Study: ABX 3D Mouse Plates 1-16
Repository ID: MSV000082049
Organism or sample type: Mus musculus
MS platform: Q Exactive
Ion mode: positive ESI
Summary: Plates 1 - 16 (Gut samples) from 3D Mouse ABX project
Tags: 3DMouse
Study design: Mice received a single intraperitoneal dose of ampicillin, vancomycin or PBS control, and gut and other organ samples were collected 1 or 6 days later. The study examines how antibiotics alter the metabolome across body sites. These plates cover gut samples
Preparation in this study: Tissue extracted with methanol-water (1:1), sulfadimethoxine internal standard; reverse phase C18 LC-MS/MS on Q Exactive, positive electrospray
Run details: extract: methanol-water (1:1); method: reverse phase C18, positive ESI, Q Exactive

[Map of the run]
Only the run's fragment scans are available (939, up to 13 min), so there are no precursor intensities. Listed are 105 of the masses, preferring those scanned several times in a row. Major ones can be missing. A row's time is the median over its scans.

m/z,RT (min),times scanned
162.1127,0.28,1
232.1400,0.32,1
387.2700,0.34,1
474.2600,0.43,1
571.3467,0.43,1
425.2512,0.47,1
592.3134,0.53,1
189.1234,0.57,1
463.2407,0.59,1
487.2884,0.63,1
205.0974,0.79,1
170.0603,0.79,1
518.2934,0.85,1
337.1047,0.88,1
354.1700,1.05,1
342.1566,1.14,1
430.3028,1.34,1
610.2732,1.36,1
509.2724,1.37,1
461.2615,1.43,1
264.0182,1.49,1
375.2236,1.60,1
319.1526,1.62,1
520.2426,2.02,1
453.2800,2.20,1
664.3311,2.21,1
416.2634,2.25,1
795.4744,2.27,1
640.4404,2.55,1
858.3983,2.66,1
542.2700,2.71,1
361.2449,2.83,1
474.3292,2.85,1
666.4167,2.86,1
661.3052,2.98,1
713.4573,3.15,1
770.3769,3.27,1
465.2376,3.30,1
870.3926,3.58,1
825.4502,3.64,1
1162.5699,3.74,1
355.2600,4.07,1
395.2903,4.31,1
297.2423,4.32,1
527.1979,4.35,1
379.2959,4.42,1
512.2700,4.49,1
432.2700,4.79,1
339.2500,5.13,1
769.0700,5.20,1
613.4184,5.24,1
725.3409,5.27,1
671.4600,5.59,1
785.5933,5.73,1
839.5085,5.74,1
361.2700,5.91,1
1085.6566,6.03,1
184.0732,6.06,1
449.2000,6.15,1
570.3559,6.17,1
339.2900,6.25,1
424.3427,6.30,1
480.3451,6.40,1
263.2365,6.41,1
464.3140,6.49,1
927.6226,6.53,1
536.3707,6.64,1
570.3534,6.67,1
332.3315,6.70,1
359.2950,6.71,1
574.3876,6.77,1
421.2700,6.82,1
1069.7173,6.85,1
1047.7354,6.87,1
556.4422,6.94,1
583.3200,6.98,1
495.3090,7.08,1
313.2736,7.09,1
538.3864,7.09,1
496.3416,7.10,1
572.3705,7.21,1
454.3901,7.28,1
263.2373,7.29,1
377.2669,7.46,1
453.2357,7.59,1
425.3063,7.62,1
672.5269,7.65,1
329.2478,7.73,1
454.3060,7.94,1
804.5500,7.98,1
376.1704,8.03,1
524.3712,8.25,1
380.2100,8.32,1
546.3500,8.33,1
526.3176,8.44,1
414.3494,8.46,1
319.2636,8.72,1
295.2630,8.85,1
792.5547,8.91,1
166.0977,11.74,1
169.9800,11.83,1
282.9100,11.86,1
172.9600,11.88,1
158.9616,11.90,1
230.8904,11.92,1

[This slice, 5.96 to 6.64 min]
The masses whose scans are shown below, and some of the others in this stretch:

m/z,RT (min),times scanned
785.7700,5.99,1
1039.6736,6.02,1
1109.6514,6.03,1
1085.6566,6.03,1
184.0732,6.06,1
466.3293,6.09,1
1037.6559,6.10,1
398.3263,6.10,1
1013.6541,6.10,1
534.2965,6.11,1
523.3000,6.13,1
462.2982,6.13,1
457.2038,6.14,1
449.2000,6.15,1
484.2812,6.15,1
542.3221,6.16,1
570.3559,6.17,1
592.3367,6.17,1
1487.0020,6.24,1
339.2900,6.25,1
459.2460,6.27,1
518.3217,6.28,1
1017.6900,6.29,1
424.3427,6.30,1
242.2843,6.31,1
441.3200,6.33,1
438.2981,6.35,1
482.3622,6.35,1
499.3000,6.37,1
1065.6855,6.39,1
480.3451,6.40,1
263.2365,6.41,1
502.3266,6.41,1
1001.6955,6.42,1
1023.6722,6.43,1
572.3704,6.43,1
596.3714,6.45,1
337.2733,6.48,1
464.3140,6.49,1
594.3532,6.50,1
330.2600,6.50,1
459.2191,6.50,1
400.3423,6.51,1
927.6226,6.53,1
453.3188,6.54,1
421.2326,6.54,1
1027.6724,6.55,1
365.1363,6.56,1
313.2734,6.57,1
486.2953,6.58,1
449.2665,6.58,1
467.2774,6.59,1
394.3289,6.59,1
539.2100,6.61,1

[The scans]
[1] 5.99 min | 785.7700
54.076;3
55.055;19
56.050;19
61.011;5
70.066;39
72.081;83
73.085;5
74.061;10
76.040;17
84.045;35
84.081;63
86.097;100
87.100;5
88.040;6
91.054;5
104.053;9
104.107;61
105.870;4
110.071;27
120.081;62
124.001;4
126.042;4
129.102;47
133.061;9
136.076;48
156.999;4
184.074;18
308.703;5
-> Small ions: 136.076 C8H10NO+, 129.102 C6H13N2O+, 120.081 C8H10N+, 110.071 C5H8N3+, 104.107 C5H14NO+, 88.040 C3H6NO2+, 86.097 C5H12N+, 84.081 C5H10N+, 84.045 C4H6NO+, 76.040 C2H6NO2+, 74.061 C3H8NO+, 72.081 C4H10N+, 70.066 C4H8N+, 56.050 C3H6N+, 55.055 C4H7+. Often a marker: 136.076 (tyrosine immonium), 120.081 (phenylalanine immonium), 110.071 (histidine immonium); isomers are possible. No confident formula. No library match.

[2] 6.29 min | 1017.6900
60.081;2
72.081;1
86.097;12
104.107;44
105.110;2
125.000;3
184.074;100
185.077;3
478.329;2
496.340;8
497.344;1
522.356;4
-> Small ions: 104.107 C5H14NO+, 86.097 C5H12N+. Often a marker: 104.107 (choline); isomers are possible. No confident formula. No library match.

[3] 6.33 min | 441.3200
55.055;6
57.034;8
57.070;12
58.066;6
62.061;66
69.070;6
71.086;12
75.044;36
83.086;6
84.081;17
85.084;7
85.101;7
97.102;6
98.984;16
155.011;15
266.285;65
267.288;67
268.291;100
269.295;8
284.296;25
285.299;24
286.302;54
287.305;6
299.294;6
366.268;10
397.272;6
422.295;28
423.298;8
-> Small ions: 97.102 C7H13+, 85.101 C6H13+, 84.081 C5H10N+, 83.086 C6H11+, 75.044 C3H7O2+, 71.086 C5H11+, 69.070 C5H9+, 62.061 C2H8NO+, 58.066 C3H8N+, 57.070 C4H9+, 57.034 C3H5O+, 55.055 C4H7+. Often a marker: 84.081 (lysine or pipecolate immonium); isomers are possible. No confident formula. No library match.

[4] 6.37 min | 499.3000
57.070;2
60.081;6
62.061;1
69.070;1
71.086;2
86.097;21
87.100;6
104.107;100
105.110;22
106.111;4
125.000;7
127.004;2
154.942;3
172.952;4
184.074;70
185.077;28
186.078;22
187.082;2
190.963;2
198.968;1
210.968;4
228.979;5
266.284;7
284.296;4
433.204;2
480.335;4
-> Small ions: 104.107 C5H14NO+, 86.097 C5H12N+, 60.081 C3H10N+. Often a marker: 104.107 (choline); isomers are possible. No confident formula. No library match.

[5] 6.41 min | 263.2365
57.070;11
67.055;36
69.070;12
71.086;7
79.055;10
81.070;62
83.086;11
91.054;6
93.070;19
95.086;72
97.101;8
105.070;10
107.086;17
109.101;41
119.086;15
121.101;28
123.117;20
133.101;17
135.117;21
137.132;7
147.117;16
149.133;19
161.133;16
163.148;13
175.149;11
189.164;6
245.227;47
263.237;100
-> Ion formula C18H31O+; adduct and structure open.
Peak assignments:
- 57.070 C4H9+
- 67.055 C5H7+
- 69.070 C5H9+
- 71.086 C5H11+
- 79.055 C6H7+
- 81.070 C6H9+
- 83.086 C6H11+
- 91.054 C7H7+
- 93.070 C7H9+
- 95.086 C7H11+
- 97.101 C7H13+
- 105.070 C8H9+
- 107.086 C8H11+
- 109.101 C8H13+
- 119.086 C9H11+
- 121.101 C9H13+
- 123.117 C9H15+
- 133.101 C10H13+
- 135.117 C10H15+
- 137.132 C10H17+
- 147.117 C11H15+
- 149.133 C11H17+
- 161.133 C12H17+
- 163.148 C12H19+
- 175.149 C13H19+ (loss of C5H12O)
- 189.164 C14H21+ (loss of C4H10O)
- 245.227 C18H29+ (loss of H2O)
- 263.237 precursor

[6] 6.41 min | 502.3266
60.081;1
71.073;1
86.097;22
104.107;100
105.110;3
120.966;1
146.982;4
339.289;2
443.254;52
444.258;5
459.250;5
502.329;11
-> Ion C24H50NNaO6P+, likely [M+Na]+ of C24H50NO6P; structure open. Class: Glycerophospholipids.
Peak assignments:
- 86.097 C5H12N+
- 104.107 C5H14NO+
- 443.254 C21H41NaO6P+ (loss of C3H9N)
- 502.329 precursor

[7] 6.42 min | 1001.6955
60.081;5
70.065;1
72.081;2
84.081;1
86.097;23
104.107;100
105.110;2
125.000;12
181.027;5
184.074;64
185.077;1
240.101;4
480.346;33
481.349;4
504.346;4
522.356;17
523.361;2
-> Small ions: 104.107 C5H14NO+, 86.097 C5H12N+. Often a marker: 104.107 (choline); isomers are possible. No confident formula. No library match.

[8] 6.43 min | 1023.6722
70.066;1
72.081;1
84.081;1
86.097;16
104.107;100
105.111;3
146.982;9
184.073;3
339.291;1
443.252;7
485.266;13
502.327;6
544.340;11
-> Small ions: 104.107 C5H14NO+, 86.097 C5H12N+. Often a marker: 104.107 (choline); isomers are possible. No confident formula. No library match.

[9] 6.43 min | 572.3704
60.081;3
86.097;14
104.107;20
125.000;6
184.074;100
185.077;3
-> lysophosphatidylcholine; LPC 22:4; C30H54NO7P; [M+H]+. The chain is known only by its carbons and double bonds.
Peak assignments:
- 86.097 C5H12N+
- 104.107 C5H14NO+
- 125.000 C2H6O4P+
- 184.074 C5H15NO4P+

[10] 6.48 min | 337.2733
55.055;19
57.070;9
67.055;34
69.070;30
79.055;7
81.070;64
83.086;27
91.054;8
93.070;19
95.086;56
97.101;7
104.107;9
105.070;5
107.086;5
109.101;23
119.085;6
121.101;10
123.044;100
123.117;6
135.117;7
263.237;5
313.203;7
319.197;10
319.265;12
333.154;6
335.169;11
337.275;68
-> A weak lead: MG 18:2, C21H38O4, [M+H-H2O]+. This scan alone may not settle the call.
Peak assignments:
- 55.055 C4H7+
- 57.070 C4H9+
- 67.055 C5H7+
- 69.070 C5H9+
- 79.055 C6H7+
- 81.070 C6H9+
- 83.086 C6H11+
- 91.054 C7H7+
- 93.070 C7H9+
- 95.086 C7H11+
- 97.101 C7H13+
- 105.070 C8H9+
- 107.086 C8H11+
- 109.101 C8H13+
- 119.085 C9H11+
- 121.101 C9H13+
- 123.044 C7H7O2+
- 123.117 C9H15+
- 135.117 C10H15+
- 263.237 C18H31O+ (loss of C3H6O2)
- 319.265 C21H35O2+ (loss of H2O)
- 337.275 precursor

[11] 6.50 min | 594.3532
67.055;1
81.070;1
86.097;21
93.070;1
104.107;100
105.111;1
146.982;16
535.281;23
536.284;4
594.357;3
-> Comes out with scan 9, and the two masses fit one molecule, C30H54NO7P, as [M+H]+ there and [M+Na]+ here. A weak lead: LPC 22:4, C30H54NO7P, [M+Na]+.
Peak assignments:
- 86.097 C5H12N+
- 104.107 C5H14NO+
- 146.982 C2H5NaO4P+
- 535.281 C27H45NaO7P+ (loss of C3H9N)
- 594.357 precursor

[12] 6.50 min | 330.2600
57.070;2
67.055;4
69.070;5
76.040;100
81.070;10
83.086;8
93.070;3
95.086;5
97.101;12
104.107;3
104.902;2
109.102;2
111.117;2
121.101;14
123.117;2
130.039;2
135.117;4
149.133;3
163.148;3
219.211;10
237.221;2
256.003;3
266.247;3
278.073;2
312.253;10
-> Small ions: 121.101 C9H13+, 97.101 C7H13+, 83.086 C6H11+, 81.070 C6H9+, 76.040 C2H6NO2+. No confident formula. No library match.

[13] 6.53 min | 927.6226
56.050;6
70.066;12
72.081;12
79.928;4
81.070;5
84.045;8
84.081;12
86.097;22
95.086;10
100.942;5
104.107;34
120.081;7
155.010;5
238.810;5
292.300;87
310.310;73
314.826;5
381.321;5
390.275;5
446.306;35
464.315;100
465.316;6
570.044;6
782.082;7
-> Best ion formula, uncertain: C46H93N2O12P2+.
Peak assignments:
- 56.050 C3H6N+
- 70.066 C4H8N+
- 72.081 C4H10N+
- 81.070 C6H9+
- 84.045 C4H6NO+
- 84.081 C5H10N+
- 86.097 C5H12N+
- 95.086 C7H11+
- 104.107 C5H14NO+
- 120.081 C8H10N+
- 292.300 C20H38N+
- 310.310 C20H40NO+

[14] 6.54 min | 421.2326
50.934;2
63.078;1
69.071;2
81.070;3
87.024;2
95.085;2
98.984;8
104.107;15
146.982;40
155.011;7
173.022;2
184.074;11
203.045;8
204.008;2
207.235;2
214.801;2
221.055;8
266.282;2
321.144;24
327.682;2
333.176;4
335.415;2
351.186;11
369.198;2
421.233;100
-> [M+Na]+ of C18H39O7P; probably Tri(butoxyethyl)phosphate, CCCCOCCOP(=O)(OCCOCCCC)OCCOCCCC or a near isomer. This scan alone may not settle the call.
Structure candidates for C18H39O7P [M+Na]+, most likely first:
- 42% Tri(butoxyethyl)phosphate, CCCCOCCOP(=O)(OCCOCCCC)OCCOCCCC
- 5% 2-[2-(2-dodecoxyethoxy)ethoxy]ethyl dihydrogen phosphate, CCCCCCCCCCCCOCCOCCOCCOP(=O)(O)O
- 53% not listed
Peak assignments:
- 69.071 C5H9+
- 81.070 C6H9+
- 95.085 C7H11+
- 146.982 C2H5NaO4P+
- 203.045 C6H13NaO4P+
- 221.055 C6H15NaO5P+
- 321.144 C12H27NaO6P+
- 421.233 precursor

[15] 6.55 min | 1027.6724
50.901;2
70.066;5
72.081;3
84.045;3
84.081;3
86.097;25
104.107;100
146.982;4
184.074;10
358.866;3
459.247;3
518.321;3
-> Small ions: 104.107 C5H14NO+, 86.097 C5H12N+. Often a marker: 104.107 (choline); isomers are possible. No confident formula. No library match.

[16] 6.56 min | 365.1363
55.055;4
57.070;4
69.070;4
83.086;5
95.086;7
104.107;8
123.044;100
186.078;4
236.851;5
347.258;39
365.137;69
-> Ion C20H22NaO5+, likely [M+Na]+ of C20H22O5; structure open.
Structure candidates for C20H22O5 [M+Na]+, most likely first:
- 10% 2,6-bis[(3,4-dihydroxyphenyl)methyl]cyclohexan-1-one, O=C1C(Cc2ccc(O)c(O)c2)CCCC1Cc1ccc(O)c(O)c1
- 90% not listed
Peak assignments:
- 55.055 C4H7+
- 57.070 C4H9+
- 83.086 C6H11+
- 95.086 C7H11+
- 123.044 C7H7O2+
- 365.137 precursor

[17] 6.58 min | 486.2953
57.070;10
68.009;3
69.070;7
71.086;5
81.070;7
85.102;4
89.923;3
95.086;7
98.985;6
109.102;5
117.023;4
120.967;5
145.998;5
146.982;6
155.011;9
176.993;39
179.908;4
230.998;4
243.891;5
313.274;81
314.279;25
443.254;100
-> Likely the lipid LPE O-18:2 (C23H46NO6P, [M+Na]+).
Peak assignments:
- 57.070 C4H9+
- 69.070 C5H9+
- 71.086 C5H11+
- 81.070 C6H9+
- 85.102 C6H13+
- 95.086 C7H11+
- 109.102 C8H13+
- 145.998 C2H6NNaO3P+
- 146.982 C2H5NaO4P+
- 176.993 C3H7NaO5P+
- 313.274 C19H37O3+
- 443.254 C21H41NaO6P+ (loss of C2H5N)

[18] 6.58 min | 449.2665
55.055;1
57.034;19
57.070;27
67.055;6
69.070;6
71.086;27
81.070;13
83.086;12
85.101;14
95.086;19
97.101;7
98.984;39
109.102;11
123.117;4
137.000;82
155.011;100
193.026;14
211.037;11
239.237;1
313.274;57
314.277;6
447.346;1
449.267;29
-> Ion C22H42O7P+, likely [M+H]+ of C22H41O7P; structure open. Another ion of the same compound would help confirm this.
Peak assignments:
- 57.034 C3H5O+
- 57.070 C4H9+
- 67.055 C5H7+
- 69.070 C5H9+
- 71.086 C5H11+
- 81.070 C6H9+
- 83.086 C6H11+
- 85.101 C6H13+
- 95.086 C7H11+
- 97.101 C7H13+
- 98.984 H4O4P+
- 109.102 C8H13+
- 123.117 C9H15+
- 137.000 C3H6O4P+
- 155.011 C3H8O5P+
- 193.026 C6H10O5P+
- 211.037 C6H12O6P+
- 313.274 C19H37O3+
- 449.267 precursor

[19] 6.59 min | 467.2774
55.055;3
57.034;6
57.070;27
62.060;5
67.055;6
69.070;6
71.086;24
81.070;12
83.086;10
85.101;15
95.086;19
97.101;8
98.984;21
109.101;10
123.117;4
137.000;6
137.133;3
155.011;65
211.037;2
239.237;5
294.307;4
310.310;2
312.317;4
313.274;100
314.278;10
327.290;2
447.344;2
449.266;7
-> Best ion formula, uncertain: C22H44O8P+.
Peak assignments:
- 57.034 C3H5O+
- 57.070 C4H9+
- 67.055 C5H7+
- 69.070 C5H9+
- 71.086 C5H11+
- 81.070 C6H9+
- 83.086 C6H11+
- 85.101 C6H13+
- 95.086 C7H11+
- 97.101 C7H13+
- 98.984 H4O4P+
- 109.101 C8H13+
- 123.117 C9H15+
- 137.000 C3H6O4P+
- 155.011 C3H8O5P+
- 239.237 C16H31O+
- 313.274 C19H37O3+
- 449.266 C22H42O7P+ (loss of H2O)

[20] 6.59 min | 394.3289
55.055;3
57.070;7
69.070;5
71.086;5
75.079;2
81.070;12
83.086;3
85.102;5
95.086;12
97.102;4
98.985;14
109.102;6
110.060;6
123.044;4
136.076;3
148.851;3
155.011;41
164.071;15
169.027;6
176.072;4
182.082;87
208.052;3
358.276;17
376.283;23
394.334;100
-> Small ions: 123.044 C7H7O2+, 110.060 C6H8NO+, 109.102 C8H13+, 97.102 C7H13+, 95.086 C7H11+, 85.102 C6H13+, 81.070 C6H9+, 71.086 C5H11+, 69.070 C5H9+, 57.070 C4H9+. No confident formula. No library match.

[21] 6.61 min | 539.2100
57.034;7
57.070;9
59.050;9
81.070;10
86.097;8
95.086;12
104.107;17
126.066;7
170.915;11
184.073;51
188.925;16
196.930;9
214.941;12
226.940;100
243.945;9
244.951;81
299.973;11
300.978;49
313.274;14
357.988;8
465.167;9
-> Small ions: 104.107 C5H14NO+, 95.086 C7H11+, 86.097 C5H12N+, 81.070 C6H9+, 59.050 C3H7O+, 57.070 C4H9+, 57.034 C3H5O+. Often a marker: 104.107 (choline); isomers are possible. No confident formula. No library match.

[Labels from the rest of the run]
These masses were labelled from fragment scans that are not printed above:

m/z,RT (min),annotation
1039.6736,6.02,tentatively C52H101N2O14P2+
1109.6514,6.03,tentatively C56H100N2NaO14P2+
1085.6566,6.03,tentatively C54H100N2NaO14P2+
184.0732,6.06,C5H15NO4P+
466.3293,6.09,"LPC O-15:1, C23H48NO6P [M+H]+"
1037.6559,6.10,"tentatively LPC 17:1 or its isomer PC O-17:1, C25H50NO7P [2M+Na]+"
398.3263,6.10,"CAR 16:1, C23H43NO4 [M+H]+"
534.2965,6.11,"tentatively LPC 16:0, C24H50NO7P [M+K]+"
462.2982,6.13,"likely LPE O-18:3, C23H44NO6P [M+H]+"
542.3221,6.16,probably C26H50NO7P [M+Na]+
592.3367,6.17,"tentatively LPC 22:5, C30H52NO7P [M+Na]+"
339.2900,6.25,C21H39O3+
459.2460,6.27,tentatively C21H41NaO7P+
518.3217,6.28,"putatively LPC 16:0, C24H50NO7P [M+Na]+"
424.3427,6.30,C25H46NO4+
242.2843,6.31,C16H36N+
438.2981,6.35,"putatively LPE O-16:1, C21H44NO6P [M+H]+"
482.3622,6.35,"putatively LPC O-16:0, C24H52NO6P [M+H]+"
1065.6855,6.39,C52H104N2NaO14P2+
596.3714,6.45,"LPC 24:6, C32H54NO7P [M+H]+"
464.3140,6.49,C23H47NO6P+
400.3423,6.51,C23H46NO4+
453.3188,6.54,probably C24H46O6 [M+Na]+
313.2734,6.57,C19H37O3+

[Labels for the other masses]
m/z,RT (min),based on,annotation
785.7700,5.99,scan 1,unknown
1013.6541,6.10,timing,probably [2M+Na]+ of the molecule that gives 534.2965 (tentatively LPC 16:0)
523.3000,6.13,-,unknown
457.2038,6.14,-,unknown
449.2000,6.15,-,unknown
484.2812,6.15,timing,probably [M+Na]+ of the molecule that gives 462.2982 (likely LPE O-18:3)
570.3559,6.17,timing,probably [M+H]+ of the molecule that gives 592.3367 (tentatively LPC 22:5)
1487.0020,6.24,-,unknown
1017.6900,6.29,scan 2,unknown
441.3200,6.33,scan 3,unknown
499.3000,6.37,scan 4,unknown
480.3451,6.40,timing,probably [M+H]+ of the molecule that gives 502.3266 (C24H50NO6P)
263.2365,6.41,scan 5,C18H31O+
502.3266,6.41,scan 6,probably C24H50NO6P [M+Na]+
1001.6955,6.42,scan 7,unknown
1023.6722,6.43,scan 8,unknown
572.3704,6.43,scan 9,"LPC 22:4, C30H54NO7P [M+H]+"
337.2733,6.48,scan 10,"tentatively MG 18:2, C21H38O4 [M+H-H2O]+"
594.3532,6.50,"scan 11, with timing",probably [M+Na]+ of the molecule that gives 572.3704 (LPC 22:4)
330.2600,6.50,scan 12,unknown
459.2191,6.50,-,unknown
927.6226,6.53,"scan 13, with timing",probably [2M+H]+ of the molecule that gives 486.2953 (likely LPE O-18:2)
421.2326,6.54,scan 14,"likely Tri(butoxyethyl)phosphate or an isomer, C18H39O7P [M+Na]+, usually a lab contaminant"
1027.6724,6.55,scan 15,unknown
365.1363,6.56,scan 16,probably C20H22O5 [M+Na]+
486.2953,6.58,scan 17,"likely LPE O-18:2, C23H46NO6P [M+Na]+"
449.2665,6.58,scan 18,probably C22H41O7P [M+H]+
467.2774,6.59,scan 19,tentatively C22H44O8P+
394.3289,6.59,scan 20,unknown
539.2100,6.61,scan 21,unknown

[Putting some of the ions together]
- At 6.11 min, 2 masses probably come from one molecule, tentatively LPC 16:0 (C24H50NO7P): 534.2965 [M+K]+ and 1013.6541 [2M+Na]+.
- At 6.13 min, 2 masses probably come from one molecule, likely LPE O-18:3 (C23H44NO6P): 462.2982 [M+H]+ and 484.2812 [M+Na]+.
- At 6.17 min, 2 masses probably come from one molecule, tentatively LPC 22:5 (C30H52NO7P): 592.3367 [M+Na]+ and 570.3559 [M+H]+.
- At 6.41 min, 2 masses probably come from one molecule, C24H50NO6P: 502.3266 [M+Na]+ and 480.3451 [M+H]+.
- At 6.43 min, 2 masses probably come from one molecule, LPC 22:4 (C30H54NO7P): 572.3704 [M+H]+ and 594.3532 [M+Na]+.
- At 6.58 min, 2 masses probably come from one molecule, likely LPE O-18:2 (C23H46NO6P): 486.2953 [M+Na]+ and 927.6226 [2M+H]+.